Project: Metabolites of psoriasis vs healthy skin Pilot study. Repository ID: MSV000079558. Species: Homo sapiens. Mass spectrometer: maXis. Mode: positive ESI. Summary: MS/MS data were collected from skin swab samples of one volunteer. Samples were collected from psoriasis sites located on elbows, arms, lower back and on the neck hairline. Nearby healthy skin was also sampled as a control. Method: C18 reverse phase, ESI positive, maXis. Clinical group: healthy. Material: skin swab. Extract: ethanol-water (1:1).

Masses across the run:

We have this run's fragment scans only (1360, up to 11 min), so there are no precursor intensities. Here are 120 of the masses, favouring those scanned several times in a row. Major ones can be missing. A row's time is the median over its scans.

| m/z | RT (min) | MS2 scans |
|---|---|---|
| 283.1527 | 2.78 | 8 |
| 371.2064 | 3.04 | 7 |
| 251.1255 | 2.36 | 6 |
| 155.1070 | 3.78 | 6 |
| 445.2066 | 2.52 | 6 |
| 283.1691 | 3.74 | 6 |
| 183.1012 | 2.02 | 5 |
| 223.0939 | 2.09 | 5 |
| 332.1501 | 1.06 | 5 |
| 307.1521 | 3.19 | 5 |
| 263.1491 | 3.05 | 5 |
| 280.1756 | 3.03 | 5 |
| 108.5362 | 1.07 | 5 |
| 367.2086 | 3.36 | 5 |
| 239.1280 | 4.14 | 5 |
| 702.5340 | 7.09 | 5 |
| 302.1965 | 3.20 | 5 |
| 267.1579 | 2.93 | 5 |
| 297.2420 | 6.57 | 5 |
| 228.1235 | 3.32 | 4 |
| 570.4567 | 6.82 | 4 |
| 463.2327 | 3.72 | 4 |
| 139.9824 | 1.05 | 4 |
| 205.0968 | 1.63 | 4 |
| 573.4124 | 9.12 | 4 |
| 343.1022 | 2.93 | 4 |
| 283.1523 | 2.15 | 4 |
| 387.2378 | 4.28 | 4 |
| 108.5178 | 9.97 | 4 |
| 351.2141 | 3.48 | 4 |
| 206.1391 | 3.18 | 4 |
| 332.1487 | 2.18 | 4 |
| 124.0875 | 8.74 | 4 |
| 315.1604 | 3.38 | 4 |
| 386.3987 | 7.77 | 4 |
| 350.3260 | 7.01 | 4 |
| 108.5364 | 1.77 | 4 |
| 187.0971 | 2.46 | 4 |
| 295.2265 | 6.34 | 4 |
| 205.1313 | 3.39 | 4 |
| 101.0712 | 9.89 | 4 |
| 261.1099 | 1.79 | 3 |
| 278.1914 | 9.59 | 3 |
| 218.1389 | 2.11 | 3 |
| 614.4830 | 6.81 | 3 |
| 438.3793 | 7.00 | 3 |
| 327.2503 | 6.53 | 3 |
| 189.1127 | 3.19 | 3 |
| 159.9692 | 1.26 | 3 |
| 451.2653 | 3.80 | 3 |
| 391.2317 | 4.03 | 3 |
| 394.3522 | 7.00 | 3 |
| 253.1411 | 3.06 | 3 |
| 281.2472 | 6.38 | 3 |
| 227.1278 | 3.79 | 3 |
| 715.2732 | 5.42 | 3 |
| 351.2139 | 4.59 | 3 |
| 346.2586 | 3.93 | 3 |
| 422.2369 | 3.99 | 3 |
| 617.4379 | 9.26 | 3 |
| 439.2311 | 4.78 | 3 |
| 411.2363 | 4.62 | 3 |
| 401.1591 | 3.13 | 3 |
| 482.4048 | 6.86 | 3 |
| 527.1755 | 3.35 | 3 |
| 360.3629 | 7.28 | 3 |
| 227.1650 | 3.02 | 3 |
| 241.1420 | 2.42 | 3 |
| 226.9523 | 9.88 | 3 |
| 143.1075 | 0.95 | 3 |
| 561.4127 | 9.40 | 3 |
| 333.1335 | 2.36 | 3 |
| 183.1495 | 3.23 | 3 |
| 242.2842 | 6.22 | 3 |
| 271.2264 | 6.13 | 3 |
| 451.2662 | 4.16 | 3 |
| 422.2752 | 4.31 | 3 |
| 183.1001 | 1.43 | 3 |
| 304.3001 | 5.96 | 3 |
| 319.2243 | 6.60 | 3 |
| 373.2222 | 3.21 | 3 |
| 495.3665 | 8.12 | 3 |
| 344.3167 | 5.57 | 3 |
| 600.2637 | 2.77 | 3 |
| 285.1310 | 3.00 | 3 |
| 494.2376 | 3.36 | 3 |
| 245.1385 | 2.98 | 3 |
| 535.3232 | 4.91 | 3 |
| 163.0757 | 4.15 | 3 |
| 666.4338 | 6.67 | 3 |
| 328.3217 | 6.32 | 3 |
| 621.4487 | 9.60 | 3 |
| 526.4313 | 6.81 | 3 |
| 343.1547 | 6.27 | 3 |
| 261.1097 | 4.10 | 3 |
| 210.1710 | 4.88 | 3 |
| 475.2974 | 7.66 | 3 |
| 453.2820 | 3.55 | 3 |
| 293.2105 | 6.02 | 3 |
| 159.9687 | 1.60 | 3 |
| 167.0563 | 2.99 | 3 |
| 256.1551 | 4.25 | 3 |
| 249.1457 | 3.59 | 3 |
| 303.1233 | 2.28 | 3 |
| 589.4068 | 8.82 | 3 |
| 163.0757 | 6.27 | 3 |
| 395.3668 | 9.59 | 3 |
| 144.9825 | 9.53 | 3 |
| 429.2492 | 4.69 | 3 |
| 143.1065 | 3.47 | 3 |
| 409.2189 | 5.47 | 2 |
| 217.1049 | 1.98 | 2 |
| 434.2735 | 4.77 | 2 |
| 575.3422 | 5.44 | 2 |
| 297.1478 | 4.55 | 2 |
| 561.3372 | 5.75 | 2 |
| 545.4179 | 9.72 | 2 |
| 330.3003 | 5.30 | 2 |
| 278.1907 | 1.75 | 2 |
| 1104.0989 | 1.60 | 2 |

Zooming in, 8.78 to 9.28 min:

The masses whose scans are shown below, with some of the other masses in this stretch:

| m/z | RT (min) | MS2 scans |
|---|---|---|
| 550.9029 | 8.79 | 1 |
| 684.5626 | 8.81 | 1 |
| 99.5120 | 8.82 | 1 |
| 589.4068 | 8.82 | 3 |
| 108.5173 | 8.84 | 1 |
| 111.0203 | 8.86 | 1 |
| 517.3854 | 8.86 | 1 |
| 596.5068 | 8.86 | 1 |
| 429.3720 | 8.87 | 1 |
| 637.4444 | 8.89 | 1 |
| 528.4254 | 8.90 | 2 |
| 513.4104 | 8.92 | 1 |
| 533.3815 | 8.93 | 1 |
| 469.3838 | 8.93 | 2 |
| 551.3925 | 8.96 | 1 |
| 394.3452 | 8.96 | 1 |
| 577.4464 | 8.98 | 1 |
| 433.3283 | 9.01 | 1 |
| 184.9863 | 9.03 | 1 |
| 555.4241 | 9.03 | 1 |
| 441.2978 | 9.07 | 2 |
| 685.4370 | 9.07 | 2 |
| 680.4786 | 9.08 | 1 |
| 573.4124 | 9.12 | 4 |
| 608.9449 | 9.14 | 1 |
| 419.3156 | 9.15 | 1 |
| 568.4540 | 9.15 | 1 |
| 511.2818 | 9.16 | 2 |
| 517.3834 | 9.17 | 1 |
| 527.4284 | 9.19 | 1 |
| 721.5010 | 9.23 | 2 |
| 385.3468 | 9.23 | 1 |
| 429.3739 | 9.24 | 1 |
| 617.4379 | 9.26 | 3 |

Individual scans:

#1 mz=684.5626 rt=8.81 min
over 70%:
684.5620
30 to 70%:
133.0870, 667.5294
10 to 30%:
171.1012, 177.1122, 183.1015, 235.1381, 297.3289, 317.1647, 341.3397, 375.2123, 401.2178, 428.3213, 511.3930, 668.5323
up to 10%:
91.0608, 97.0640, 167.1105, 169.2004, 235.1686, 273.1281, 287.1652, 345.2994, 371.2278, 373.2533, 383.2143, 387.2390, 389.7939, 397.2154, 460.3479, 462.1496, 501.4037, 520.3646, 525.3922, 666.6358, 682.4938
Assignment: Tentative composition C36H78NO10+.

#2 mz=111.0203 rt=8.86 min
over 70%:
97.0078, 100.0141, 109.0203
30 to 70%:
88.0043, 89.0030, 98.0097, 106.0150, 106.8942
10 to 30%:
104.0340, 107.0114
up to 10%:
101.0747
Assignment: Tentative composition C2H8O3P+. A better scan would help confirm this. Much of the strong signal is not assigned to this ion.

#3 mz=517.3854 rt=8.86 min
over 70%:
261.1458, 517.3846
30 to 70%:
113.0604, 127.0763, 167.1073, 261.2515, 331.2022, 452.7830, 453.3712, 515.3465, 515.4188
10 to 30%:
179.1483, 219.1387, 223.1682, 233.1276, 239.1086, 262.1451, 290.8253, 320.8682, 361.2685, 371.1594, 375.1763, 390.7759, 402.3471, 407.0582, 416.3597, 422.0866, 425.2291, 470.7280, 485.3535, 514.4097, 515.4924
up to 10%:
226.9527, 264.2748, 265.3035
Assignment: By mass alone: 167.1073 C10H15O2+, 113.0604 C6H9O2+. No formula scored well. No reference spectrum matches.

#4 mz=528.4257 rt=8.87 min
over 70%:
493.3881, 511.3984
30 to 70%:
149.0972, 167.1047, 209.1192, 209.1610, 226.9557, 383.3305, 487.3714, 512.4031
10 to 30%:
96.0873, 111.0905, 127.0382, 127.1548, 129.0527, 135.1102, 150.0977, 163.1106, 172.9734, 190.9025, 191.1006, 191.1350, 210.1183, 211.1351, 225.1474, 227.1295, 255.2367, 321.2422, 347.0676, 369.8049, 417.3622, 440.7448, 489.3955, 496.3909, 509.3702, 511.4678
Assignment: Neutral losses: NH3 to 511.3984, H2O + NH3 to 493.3881. No formula scored well. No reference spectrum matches.

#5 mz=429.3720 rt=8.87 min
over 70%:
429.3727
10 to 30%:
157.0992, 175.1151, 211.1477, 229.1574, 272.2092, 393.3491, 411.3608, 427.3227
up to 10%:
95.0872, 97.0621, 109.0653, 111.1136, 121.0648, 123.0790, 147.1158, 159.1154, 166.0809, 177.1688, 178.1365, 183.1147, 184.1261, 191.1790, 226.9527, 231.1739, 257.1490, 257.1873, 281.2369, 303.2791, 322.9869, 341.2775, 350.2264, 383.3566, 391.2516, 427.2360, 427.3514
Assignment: Tentative composition C29H49O2+. A better scan would help confirm this.

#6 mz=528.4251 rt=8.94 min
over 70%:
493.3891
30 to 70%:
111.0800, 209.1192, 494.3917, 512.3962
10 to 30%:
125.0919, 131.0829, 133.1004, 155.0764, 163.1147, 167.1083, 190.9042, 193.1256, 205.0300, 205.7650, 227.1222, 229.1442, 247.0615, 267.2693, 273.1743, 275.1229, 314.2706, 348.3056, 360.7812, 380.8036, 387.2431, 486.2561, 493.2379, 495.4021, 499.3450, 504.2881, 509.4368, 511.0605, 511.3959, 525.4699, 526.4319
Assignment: Formula candidates: C30H58NO6+, score 0.20. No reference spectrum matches.

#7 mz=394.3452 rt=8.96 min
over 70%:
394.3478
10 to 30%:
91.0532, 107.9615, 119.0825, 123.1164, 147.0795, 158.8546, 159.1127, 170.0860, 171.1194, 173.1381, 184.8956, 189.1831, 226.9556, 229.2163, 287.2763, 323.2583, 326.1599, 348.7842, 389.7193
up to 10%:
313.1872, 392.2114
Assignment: By mass alone: 159.1127 C7H15N2O2+, 123.1164 C9H15+. No formula scored well. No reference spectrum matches.

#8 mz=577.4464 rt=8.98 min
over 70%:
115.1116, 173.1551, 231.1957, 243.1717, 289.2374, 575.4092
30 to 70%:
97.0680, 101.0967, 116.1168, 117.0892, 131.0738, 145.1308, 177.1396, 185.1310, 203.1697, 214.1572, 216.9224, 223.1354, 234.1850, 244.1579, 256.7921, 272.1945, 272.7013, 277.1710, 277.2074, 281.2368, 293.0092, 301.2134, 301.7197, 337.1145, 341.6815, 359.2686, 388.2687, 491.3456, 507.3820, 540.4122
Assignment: Tentative composition C35H61O6+. A better scan would help confirm this. Much of the strong signal is not assigned to this ion.

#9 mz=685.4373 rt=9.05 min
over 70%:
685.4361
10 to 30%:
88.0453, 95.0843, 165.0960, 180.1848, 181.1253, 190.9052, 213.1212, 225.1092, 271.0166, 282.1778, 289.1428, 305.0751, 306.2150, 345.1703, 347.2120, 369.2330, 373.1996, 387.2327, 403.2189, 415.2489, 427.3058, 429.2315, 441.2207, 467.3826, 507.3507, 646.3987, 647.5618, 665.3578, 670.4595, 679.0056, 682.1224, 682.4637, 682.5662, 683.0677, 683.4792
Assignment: Tentative composition C42H63NaO4P+. Another ion of the same compound would help confirm this.

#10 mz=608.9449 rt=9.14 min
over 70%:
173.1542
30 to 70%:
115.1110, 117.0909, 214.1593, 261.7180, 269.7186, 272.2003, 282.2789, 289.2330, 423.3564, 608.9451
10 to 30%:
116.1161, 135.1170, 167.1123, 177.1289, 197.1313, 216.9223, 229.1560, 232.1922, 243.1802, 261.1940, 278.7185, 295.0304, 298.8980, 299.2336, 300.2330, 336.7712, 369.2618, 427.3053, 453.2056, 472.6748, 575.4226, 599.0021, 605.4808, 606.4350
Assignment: By mass alone: 173.1542 C10H21O2+, 135.1170 C10H15+, 117.0909 C6H13O2+. No formula scored well. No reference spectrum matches.

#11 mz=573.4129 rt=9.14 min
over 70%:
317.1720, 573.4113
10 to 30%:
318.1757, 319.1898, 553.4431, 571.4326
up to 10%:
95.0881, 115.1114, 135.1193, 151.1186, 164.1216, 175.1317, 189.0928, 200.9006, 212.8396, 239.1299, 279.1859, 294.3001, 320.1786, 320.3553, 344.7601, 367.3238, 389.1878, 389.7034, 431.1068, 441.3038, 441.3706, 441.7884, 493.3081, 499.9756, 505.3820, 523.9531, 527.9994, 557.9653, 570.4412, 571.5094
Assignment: Tentative composition C33H58NaO6+. (p = 0.61).
Peaks: 115.1114: C7H15O+; 317.1720: C17H26NaO4+; 319.1898: C19H27O4+; 441.3706: C28H50NaO2+; 573.4113: precursor

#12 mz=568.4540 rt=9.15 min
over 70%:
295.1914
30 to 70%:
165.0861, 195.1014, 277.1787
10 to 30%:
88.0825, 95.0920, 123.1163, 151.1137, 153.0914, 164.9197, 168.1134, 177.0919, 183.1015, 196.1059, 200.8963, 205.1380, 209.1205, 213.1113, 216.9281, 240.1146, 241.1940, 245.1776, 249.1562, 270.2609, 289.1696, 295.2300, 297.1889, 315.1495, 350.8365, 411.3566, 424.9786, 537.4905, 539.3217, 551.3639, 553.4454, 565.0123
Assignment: By mass alone: 153.0914 C9H13O2+, 123.1163 C9H15+. No formula scored well. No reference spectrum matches.

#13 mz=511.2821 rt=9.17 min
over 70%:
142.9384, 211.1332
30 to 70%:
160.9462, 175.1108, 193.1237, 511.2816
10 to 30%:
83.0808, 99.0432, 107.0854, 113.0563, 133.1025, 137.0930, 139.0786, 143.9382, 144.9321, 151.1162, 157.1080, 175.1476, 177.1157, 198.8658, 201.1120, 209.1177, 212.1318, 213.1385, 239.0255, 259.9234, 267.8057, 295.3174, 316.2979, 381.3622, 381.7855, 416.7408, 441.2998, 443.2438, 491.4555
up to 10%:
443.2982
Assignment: By mass alone: 157.1080 C6H13N4O+, 107.0854 C8H11+. No formula scored well. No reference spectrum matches.

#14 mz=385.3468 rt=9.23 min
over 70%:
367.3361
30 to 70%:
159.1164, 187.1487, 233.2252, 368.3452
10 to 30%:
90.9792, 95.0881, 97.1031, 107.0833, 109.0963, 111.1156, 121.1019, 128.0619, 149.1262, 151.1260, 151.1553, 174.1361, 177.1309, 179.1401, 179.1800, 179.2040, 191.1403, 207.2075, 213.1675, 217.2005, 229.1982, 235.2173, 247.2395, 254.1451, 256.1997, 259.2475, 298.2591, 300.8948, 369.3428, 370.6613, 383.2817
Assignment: Composition C27H45O+; not identified further. Much of the strong signal is not assigned to this ion.

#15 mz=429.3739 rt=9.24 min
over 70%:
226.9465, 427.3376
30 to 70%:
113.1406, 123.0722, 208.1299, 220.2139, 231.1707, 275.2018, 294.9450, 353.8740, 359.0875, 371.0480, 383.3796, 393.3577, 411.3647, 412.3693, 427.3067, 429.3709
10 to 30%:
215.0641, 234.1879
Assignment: Tentative composition C29H49O2+. A better scan would help confirm this. Much of the strong signal is not assigned to this ion.

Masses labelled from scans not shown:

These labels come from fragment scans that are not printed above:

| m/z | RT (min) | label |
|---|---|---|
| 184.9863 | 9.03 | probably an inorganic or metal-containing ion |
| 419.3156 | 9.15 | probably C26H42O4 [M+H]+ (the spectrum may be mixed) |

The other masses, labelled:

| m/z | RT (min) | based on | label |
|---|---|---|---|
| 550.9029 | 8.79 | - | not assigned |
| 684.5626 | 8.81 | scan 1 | tentatively C36H78NO10+ |
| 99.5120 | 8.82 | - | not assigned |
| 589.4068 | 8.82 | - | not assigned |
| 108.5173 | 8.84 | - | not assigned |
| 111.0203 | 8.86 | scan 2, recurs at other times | tentatively C2H8O3P+ (the spectrum may be mixed) (perhaps background, or a peak's tail) |
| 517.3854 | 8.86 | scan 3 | not assigned |
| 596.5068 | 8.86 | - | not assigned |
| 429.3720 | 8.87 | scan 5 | tentatively C29H49O2+ |
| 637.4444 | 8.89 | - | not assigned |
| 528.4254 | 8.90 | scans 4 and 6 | not assigned |
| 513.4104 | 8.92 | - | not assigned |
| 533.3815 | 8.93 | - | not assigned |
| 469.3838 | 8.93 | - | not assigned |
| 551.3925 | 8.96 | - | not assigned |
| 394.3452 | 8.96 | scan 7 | not assigned |
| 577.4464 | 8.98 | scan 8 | tentatively C35H61O6+ (the spectrum may be mixed) |
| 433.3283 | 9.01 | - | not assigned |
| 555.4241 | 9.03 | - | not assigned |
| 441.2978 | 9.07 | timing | probably [M+Na]+ of the molecule that gives 419.3156 (C26H42O4) |
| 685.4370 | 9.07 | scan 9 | tentatively C42H63NaO4P+ |
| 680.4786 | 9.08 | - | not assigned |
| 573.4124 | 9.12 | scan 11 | tentatively C33H58NaO6+ |
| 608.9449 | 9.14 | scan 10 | not assigned |
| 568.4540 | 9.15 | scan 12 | not assigned |
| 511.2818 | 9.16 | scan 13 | not assigned |
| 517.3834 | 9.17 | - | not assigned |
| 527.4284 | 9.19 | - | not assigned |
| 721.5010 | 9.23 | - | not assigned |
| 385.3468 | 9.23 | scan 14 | probably C27H45O+ (the spectrum may be mixed) |
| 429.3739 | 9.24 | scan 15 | tentatively C29H49O2+ (the spectrum may be mixed) |
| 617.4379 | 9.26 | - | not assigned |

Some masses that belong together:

- At 9.15 min, 2 masses probably come from one molecule, C26H42O4: 419.3156 [M+H]+ and 441.2978 [M+Na]+.